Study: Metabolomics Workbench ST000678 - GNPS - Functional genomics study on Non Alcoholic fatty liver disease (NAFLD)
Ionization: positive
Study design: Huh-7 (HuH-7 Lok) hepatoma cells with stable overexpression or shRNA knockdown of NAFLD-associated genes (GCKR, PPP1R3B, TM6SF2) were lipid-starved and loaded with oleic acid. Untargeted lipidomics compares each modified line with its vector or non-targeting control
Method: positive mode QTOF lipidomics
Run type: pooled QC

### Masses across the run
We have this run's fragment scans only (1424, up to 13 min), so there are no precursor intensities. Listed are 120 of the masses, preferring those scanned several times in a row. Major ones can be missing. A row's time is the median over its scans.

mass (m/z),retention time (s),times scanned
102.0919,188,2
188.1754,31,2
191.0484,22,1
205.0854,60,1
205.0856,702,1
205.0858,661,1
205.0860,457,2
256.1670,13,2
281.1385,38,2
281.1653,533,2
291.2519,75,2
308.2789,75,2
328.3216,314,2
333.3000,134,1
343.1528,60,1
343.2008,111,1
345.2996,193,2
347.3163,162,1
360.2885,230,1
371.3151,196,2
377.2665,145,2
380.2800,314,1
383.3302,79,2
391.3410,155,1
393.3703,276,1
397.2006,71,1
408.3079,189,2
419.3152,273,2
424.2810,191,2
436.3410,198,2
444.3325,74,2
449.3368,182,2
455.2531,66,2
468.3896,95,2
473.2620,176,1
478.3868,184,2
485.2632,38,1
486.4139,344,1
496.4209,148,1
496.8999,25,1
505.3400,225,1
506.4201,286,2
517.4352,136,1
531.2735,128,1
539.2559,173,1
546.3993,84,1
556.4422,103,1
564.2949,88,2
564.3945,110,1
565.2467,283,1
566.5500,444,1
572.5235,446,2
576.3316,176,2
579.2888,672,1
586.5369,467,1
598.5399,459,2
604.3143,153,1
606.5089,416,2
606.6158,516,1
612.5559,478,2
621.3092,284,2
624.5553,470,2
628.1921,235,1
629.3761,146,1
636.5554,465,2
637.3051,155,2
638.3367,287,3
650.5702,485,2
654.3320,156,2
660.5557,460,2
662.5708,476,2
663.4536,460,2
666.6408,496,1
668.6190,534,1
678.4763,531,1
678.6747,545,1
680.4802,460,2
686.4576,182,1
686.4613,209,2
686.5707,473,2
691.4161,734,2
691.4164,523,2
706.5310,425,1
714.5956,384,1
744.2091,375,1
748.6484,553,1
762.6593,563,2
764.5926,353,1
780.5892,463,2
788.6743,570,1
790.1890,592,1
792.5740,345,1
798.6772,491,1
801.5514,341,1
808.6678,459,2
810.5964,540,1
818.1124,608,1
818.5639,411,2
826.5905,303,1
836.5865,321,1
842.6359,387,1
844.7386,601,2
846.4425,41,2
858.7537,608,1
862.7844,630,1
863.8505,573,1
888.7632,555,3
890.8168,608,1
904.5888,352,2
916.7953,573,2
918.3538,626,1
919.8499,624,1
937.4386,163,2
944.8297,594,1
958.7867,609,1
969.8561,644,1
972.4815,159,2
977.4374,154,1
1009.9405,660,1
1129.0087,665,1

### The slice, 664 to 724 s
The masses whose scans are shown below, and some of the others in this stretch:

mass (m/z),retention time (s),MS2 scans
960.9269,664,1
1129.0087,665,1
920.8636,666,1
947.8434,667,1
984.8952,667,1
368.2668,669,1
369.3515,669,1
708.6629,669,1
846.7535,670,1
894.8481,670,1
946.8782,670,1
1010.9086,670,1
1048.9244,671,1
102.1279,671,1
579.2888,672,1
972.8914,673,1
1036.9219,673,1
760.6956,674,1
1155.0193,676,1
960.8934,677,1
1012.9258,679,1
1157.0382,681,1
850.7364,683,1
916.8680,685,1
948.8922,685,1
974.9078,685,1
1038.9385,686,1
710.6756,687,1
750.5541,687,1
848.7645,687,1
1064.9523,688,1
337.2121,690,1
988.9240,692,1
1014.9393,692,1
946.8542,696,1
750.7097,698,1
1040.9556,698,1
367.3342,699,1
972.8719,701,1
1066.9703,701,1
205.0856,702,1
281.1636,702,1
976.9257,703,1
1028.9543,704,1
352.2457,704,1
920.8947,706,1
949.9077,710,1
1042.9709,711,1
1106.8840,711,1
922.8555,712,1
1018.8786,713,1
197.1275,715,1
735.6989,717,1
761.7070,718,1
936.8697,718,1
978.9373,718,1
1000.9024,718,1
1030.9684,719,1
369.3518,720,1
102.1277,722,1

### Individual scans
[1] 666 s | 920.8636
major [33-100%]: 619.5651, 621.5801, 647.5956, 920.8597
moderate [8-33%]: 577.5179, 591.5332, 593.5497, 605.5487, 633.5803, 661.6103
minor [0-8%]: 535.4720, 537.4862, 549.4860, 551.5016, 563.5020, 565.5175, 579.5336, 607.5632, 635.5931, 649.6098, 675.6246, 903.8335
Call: Level 3: TG 55:1 | C58H110O6 | [M+NH4]+. Sum composition; the individual chains are not resolved.
Fragment ions:
m/z 535.4720 C34H63O4+
m/z 537.4862 C34H65O4+
m/z 549.4860 C35H65O4+
m/z 551.5016 C35H67O4+
m/z 563.5020 C36H67O4+
m/z 565.5175 C36H69O4+
m/z 577.5179 C37H69O4+
m/z 579.5336 C37H71O4+
m/z 591.5332 C38H71O4+
m/z 593.5497 C38H73O4+
m/z 605.5487 C39H73O4+
m/z 607.5632 C39H75O4+
m/z 619.5651 C40H75O4+
m/z 621.5801 C40H77O4+
m/z 633.5803 C41H77O4+
m/z 635.5931 C41H79O4+
m/z 647.5956 C42H79O4+
m/z 649.6098 C42H81O4+
m/z 661.6103 C43H81O4+
m/z 675.6246 C44H83O4+
m/z 903.8335 C58H111O6+ (loss of NH3)
m/z 920.8597 precursor

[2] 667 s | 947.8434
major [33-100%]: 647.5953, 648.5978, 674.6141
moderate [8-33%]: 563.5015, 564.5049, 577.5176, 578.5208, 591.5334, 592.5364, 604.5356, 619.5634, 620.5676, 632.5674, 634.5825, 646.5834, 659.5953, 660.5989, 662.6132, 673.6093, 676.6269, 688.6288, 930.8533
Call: Ion formula probably C63H111O5+.

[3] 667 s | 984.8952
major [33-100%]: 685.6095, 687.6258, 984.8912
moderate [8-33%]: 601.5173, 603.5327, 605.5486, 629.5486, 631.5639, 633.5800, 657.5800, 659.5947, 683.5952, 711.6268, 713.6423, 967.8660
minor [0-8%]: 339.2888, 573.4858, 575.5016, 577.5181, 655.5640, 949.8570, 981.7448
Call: Lipid: TG 60:4 (C63H114O6, [M+NH4]+).
Fragment ions:
m/z 339.2888 C21H39O3+
m/z 573.4858 C37H65O4+
m/z 575.5016 C37H67O4+
m/z 577.5181 C37H69O4+
m/z 601.5173 C39H69O4+
m/z 603.5327 C39H71O4+
m/z 605.5486 C39H73O4+
m/z 629.5486 C41H73O4+
m/z 631.5639 C41H75O4+
m/z 633.5800 C41H77O4+
m/z 655.5640 C43H75O4+
m/z 657.5800 C43H77O4+
m/z 659.5947 C43H79O4+
m/z 683.5952 C45H79O4+
m/z 685.6095 C45H81O4+
m/z 687.6258 C45H83O4+
m/z 711.6268 C47H83O4+
m/z 713.6423 C47H85O4+
m/z 949.8570 C63H113O5+ (loss of H2O + NH3)
m/z 967.8660 C63H115O6+ (loss of NH3)
m/z 984.8912 precursor

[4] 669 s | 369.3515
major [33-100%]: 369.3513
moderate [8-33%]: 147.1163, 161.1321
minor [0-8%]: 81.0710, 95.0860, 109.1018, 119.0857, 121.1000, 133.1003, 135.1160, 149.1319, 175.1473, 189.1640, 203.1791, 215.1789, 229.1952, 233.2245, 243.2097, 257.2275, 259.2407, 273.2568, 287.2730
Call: The ion is C27H45+. Class: Steroids and steroid derivatives.
Fragment ions:
m/z 95.0860 C7H11+
m/z 109.1018 C8H13+
m/z 119.0857 C9H11+
m/z 121.1000 C9H13+
m/z 133.1003 C10H13+
m/z 135.1160 C10H15+
m/z 147.1163 C11H15+
m/z 149.1319 C11H17+
m/z 161.1321 C12H17+
m/z 175.1473 C13H19+
m/z 189.1640 C14H21+
m/z 203.1791 C15H23+
m/z 215.1789 C16H23+
m/z 229.1952 C17H25+
m/z 243.2097 C18H27+
m/z 259.2407 C19H31+
m/z 273.2568 C20H33+ (loss of C7H12)
m/z 287.2730 C21H35+ (loss of C6H10)
m/z 369.3513 precursor

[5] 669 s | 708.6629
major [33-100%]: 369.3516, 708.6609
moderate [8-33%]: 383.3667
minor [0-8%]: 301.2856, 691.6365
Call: Fragments are those of a cholesteryl ester. Mass fits CE 21:2, C48H82O2, as [M+NH4]+. Double-bond position and branching are not determined.
Fragment ions:
m/z 369.3516 C27H45+
m/z 383.3667 C28H47+
m/z 691.6365 C48H83O2+ (loss of NH3)
m/z 708.6609 precursor

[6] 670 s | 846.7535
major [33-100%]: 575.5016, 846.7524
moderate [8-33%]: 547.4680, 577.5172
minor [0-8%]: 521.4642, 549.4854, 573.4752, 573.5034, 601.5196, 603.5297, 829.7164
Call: Lipid: TG 50:3 (C53H96O6, [M+NH4]+).
Fragment ions:
m/z 549.4854 C35H65O4+
m/z 575.5016 C37H67O4+
m/z 577.5172 C37H69O4+
m/z 601.5196 C39H69O4+
m/z 846.7524 precursor

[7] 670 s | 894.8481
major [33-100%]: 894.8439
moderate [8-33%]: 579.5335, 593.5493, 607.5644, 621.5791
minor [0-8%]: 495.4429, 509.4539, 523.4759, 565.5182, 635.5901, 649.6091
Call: [M+NH4]+ of TG 53:0, C56H108O6 (rule-based lipid annotation).
Fragment ions:
m/z 509.4539 C32H61O4+
m/z 565.5182 C36H69O4+
m/z 579.5335 C37H71O4+
m/z 593.5493 C38H73O4+
m/z 607.5644 C39H75O4+
m/z 621.5791 C40H77O4+
m/z 649.6091 C42H81O4+
m/z 894.8439 precursor

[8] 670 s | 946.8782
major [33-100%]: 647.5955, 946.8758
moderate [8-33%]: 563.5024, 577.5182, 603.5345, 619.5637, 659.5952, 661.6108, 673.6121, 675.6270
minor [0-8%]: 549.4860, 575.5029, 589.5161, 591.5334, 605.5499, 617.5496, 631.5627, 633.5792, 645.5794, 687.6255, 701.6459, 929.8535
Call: [M+NH4]+ of TG 57:2, C60H112O6 (rule-based lipid annotation).
Fragment ions:
m/z 549.4860 C35H65O4+
m/z 563.5024 C36H67O4+
m/z 575.5029 C37H67O4+
m/z 577.5182 C37H69O4+
m/z 589.5161 C38H69O4+
m/z 591.5334 C38H71O4+
m/z 603.5345 C39H71O4+
m/z 605.5499 C39H73O4+
m/z 617.5496 C40H73O4+
m/z 619.5637 C40H75O4+
m/z 631.5627 C41H75O4+
m/z 633.5792 C41H77O4+
m/z 645.5794 C42H77O4+
m/z 647.5955 C42H79O4+
m/z 659.5952 C43H79O4+
m/z 661.6108 C43H81O4+
m/z 673.6121 C44H81O4+
m/z 675.6270 C44H83O4+
m/z 687.6255 C45H83O4+
m/z 701.6459 C46H85O4+
m/z 929.8535 C60H113O6+ (loss of NH3)
m/z 946.8758 precursor

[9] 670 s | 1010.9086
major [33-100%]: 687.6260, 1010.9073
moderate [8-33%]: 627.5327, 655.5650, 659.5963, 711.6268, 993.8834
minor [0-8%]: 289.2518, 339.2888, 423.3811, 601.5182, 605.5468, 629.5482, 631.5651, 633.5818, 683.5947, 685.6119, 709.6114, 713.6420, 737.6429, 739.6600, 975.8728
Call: Lipid: TG 62:5 (C65H116O6, [M+NH4]+).
Fragment ions:
m/z 289.2518 C20H33O+
m/z 339.2888 C21H39O3+
m/z 423.3811 C27H51O3+
m/z 601.5182 C39H69O4+
m/z 605.5468 C39H73O4+
m/z 627.5327 C41H71O4+
m/z 629.5482 C41H73O4+
m/z 631.5651 C41H75O4+
m/z 633.5818 C41H77O4+
m/z 655.5650 C43H75O4+
m/z 659.5963 C43H79O4+
m/z 683.5947 C45H79O4+
m/z 685.6119 C45H81O4+
m/z 687.6260 C45H83O4+
m/z 709.6114 C47H81O4+
m/z 711.6268 C47H83O4+
m/z 713.6420 C47H85O4+
m/z 737.6429 C49H85O4+
m/z 739.6600 C49H87O4+
m/z 975.8728 C65H115O5+ (loss of H2O + NH3)
m/z 993.8834 C65H117O6+ (loss of NH3)
m/z 1010.9073 precursor

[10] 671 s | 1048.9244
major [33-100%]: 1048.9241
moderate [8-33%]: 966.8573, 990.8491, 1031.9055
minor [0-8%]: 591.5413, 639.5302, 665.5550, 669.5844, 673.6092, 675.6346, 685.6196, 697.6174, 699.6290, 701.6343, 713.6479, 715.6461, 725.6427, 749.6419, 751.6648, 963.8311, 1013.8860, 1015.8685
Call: Ion formula probably C68H122NO6+.
Fragment ions:
m/z 673.6092 C44H81O4+
m/z 699.6290 C46H83O4+
m/z 713.6479 C50H83NO+•
m/z 725.6427 C48H85O4+
m/z 749.6419 C50H85O4+
m/z 963.8311 C63H111O6+ (loss of C5H11N)
m/z 990.8491 C64H112NO6+ (loss of C4H10)
m/z 1013.8860 C68H117O5+ (loss of H2O + NH3)
m/z 1048.9241 precursor

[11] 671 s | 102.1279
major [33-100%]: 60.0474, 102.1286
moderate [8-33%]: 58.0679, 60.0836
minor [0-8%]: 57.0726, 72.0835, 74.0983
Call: Ion formula probably C6H16N+.

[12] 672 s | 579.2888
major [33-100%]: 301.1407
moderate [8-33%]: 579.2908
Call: The ion is C32H44NaO8+. This scan alone may not settle the call.
Fragment ions:
m/z 301.1407 C16H22NaO4+
m/z 579.2908 precursor

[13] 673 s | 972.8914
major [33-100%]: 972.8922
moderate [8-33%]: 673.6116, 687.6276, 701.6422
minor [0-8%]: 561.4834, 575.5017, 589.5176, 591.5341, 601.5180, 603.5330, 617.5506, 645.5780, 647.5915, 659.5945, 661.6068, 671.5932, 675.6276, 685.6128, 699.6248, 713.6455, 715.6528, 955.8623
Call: [M+NH4]+ of TG 59:3, C62H114O6 (rule-based lipid annotation).
Fragment ions:
m/z 575.5017 C37H67O4+
m/z 589.5176 C38H69O4+
m/z 591.5341 C38H71O4+
m/z 601.5180 C39H69O4+
m/z 603.5330 C39H71O4+
m/z 617.5506 C40H73O4+
m/z 645.5780 C42H77O4+
m/z 659.5945 C43H79O4+
m/z 671.5932 C44H79O4+
m/z 673.6116 C44H81O4+
m/z 675.6276 C44H83O4+
m/z 685.6128 C45H81O4+
m/z 687.6276 C45H83O4+
m/z 699.6248 C46H83O4+
m/z 701.6422 C46H85O4+
m/z 713.6455 C47H85O4+
m/z 955.8623 C62H115O6+ (loss of NH3)
m/z 972.8922 precursor

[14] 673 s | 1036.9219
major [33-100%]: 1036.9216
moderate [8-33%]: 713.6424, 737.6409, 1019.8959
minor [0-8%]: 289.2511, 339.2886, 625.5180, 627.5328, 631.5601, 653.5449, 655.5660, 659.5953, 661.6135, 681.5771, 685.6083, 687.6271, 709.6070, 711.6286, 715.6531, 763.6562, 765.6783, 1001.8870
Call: Ion formula probably C67H122NO6+.
Fragment ions:
m/z 289.2511 C20H33O+
m/z 339.2886 C21H39O3+
m/z 625.5180 C41H69O4+
m/z 627.5328 C41H71O4+
m/z 655.5660 C43H75O4+
m/z 659.5953 C43H79O4+
m/z 661.6135 C43H81O4+
m/z 681.5771 C45H77O4+
m/z 685.6083 C45H81O4+
m/z 687.6271 C45H83O4+
m/z 711.6286 C47H83O4+
m/z 713.6424 C47H85O4+
m/z 737.6409 C49H85O4+
m/z 763.6562 C51H87O4+
m/z 765.6783 C51H89O4+
m/z 1001.8870 C67H117O5+ (loss of H2O + NH3)
m/z 1019.8959 C67H119O6+ (loss of NH3)
m/z 1036.9216 precursor

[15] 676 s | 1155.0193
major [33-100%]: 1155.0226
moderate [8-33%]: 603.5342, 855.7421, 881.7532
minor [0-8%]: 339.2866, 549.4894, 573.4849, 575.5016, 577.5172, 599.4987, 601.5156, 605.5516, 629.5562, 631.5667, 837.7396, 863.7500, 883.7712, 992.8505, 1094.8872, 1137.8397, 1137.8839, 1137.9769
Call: Ion formula probably C73H136NO8+. This scan alone may not settle the call.

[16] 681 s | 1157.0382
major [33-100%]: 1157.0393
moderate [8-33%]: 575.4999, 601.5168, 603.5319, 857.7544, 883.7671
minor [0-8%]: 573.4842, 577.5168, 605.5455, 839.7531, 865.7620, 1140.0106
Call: C73H138NO8+; most likely C73H134O8 as [M+NH4]+. No structure assigned.

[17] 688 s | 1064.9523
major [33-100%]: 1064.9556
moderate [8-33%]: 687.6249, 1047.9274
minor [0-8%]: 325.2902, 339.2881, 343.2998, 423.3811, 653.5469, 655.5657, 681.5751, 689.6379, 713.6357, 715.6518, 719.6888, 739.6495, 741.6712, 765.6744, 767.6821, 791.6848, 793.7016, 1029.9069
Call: C69H126NO6+; most likely C69H122O6 as [M+NH4]+. No structure assigned. Class: Glycerolipids.
Fragment ions:
m/z 325.2902 C24H37+
m/z 339.2881 C21H39O3+
m/z 343.2998 C24H39O+
m/z 423.3811 C27H51O3+
m/z 653.5469 C43H73O4+
m/z 655.5657 C43H75O4+
m/z 687.6249 C45H83O4+
m/z 719.6888 C47H91O4+
m/z 741.6712 C49H89O4+
m/z 765.6744 C51H89O4+
m/z 793.7016 C53H93O4+
m/z 1047.9274 C69H123O6+ (loss of NH3)
m/z 1064.9556 precursor

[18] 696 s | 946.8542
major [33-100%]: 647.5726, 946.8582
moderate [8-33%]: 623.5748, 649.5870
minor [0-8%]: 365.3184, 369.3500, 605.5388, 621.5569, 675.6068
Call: Ion formula probably C63H112NO4+.
Fragment ions:
m/z 365.3184 C27H41+
m/z 369.3500 C27H45+
m/z 621.5569 C43H73O2+
m/z 623.5748 C43H75O2+
m/z 647.5726 C45H75O2+
m/z 675.6068 C47H79O2+
m/z 946.8582 precursor
Possible structures for C63H108O4 [M+NH4]+ (probability):
CCCCCC=CCC=CCCCCCCCC(=O)OC(CC=CCCCCCCCC(=O)OC1CCC2(C)C(=CCC3C2CCC2(C)C(C(C)CCCC(C)C)CCC32)C1)CCCCCC (in silico) (0.15)
something else (0.85)

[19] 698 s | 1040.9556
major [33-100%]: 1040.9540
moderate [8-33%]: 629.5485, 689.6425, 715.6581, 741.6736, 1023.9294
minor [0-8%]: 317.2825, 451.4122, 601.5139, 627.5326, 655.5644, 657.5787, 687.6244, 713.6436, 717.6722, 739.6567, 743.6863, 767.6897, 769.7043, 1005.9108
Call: C67H126NO6+; most likely C67H122O6 as [M+NH4]+. No structure assigned.
Fragment ions:
m/z 317.2825 C22H37O+
m/z 451.4122 C29H55O3+
m/z 627.5326 C41H71O4+
m/z 629.5485 C41H73O4+
m/z 655.5644 C43H75O4+
m/z 657.5787 C43H77O4+
m/z 687.6244 C45H83O4+
m/z 689.6425 C45H85O4+
m/z 713.6436 C47H85O4+
m/z 715.6581 C47H87O4+
m/z 717.6722 C47H89O4+
m/z 739.6567 C49H87O4+
m/z 741.6736 C49H89O4+
m/z 743.6863 C49H91O4+
m/z 767.6897 C51H91O4+
m/z 769.7043 C51H93O4+
m/z 1023.9294 C67H123O6+ (loss of NH3)
m/z 1040.9540 precursor

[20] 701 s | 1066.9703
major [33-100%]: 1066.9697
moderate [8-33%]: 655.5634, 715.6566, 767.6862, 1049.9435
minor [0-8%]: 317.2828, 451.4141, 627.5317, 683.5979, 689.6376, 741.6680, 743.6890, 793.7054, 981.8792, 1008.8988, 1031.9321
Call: C69H128NO6+; most likely C69H124O6 as [M+NH4]+. No structure assigned.
Fragment ions:
m/z 317.2828 C22H37O+
m/z 451.4141 C29H55O3+
m/z 627.5317 C41H71O4+
m/z 655.5634 C43H75O4+
m/z 683.5979 C45H79O4+
m/z 715.6566 C47H87O4+
m/z 743.6890 C49H91O4+
m/z 767.6862 C51H91O4+
m/z 793.7054 C53H93O4+
m/z 981.8792 C64H117O6+ (loss of C5H11N)
m/z 1008.8988 C65H118NO6+ (loss of C4H10)
m/z 1031.9321 C69H123O5+ (loss of H2O + NH3)
m/z 1049.9435 C69H125O6+ (loss of NH3)
m/z 1066.9697 precursor

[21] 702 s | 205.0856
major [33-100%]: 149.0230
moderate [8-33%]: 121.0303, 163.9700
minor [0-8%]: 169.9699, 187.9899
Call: Likely Monobutyl phthalate, CCCCOC(=O)c1ccccc1C(=O)O or a close isomer (C12H14O4, [M+H-H2O]+).
Fragment ions:
m/z 149.0230 C8H5O3+ (loss of C4H8)
Possible structures for C12H14O4 [M+H-H2O]+ (probability):
Monobutyl phthalate, CCCCOC(=O)c1ccccc1C(=O)O (0.40)
something else (0.60)

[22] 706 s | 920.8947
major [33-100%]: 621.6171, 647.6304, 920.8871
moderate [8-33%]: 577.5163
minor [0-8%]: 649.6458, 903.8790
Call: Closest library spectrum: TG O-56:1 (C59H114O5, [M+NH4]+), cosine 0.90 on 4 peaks; too weak to name it.

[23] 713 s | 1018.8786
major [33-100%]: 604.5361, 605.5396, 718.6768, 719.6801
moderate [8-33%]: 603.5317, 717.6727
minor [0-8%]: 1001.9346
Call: Ion formula probably C66H116NO6+.
Fragment ions:
m/z 603.5317 C39H71O4+
m/z 605.5396 C38H71NO4+•
m/z 717.6727 C47H89O4+

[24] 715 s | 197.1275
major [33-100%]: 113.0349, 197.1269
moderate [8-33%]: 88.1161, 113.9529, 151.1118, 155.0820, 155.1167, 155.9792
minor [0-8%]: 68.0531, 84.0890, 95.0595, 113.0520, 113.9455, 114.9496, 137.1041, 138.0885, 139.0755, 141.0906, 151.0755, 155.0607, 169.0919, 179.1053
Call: Ion formula probably C10H17N2O2+. The call may need more than this one scan.
Fragment ions:
m/z 95.0595 C5H7N2+
m/z 113.0349 C4H5N2O2+ (loss of C6H12)
m/z 139.0755 C8H11O2+ (loss of C2H6N2)
m/z 141.0906 C8H13O2+ (loss of C2H4N2)
m/z 151.0755 C9H11O2+ (loss of CH6N2)
m/z 155.0820 C7H11N2O2+ (loss of C3H6)
m/z 197.1269 precursor

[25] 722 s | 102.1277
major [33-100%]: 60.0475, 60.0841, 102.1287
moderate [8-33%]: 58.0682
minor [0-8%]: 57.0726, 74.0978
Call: Ion formula probably C6H16N+.

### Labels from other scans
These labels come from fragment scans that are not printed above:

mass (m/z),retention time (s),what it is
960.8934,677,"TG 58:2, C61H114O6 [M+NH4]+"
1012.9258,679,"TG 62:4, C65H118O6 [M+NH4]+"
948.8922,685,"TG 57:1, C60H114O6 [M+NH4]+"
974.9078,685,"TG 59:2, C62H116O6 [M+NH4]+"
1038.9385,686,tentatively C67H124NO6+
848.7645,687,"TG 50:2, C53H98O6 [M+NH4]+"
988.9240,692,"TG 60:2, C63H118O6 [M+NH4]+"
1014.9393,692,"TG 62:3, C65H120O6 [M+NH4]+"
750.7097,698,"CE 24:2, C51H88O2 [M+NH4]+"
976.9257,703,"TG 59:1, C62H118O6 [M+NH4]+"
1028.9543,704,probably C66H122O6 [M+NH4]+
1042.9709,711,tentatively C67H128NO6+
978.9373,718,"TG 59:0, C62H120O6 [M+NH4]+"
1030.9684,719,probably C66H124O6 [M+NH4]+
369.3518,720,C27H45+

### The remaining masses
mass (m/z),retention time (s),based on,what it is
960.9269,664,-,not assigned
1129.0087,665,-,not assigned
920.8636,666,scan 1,"TG 55:1, C58H110O6 [M+NH4]+"
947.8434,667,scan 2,tentatively C63H111O5+
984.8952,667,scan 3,"TG 60:4, C63H114O6 [M+NH4]+"
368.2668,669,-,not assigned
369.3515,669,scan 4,C27H45+
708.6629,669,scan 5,"CE 21:2, C48H82O2 [M+NH4]+"
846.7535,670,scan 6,"TG 50:3, C53H96O6 [M+NH4]+"
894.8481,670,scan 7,"TG 53:0, C56H108O6 [M+NH4]+"
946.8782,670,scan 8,"TG 57:2, C60H112O6 [M+NH4]+"
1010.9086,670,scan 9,"TG 62:5, C65H116O6 [M+NH4]+"
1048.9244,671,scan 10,tentatively C68H122NO6+
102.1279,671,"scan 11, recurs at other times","tentatively C6H16N+ (perhaps background, or a peak's tail)"
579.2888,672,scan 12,probably C32H44NaO8+
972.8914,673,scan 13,"TG 59:3, C62H114O6 [M+NH4]+"
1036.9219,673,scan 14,tentatively C67H122NO6+
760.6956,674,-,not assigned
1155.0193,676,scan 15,tentatively C73H136NO8+
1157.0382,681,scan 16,probably C73H134O8 [M+NH4]+
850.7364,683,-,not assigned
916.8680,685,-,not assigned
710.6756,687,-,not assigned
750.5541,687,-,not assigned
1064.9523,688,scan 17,probably C69H122O6 [M+NH4]+
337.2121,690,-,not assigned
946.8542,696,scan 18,tentatively C63H112NO4+
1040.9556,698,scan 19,probably C67H122O6 [M+NH4]+
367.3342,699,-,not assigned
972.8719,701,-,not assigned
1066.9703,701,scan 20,probably C69H124O6 [M+NH4]+
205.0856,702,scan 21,"likely Monobutyl phthalate or an isomer, C12H14O4 [M+H-H2O]+, usually a lab contaminant"
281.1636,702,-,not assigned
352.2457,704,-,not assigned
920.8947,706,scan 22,not assigned
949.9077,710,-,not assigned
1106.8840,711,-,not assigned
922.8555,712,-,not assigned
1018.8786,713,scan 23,tentatively C66H116NO6+
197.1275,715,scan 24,tentatively C10H17N2O2+
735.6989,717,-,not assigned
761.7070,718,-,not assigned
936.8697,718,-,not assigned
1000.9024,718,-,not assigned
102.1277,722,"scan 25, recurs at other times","tentatively C6H16N+ (perhaps background, or a peak's tail)"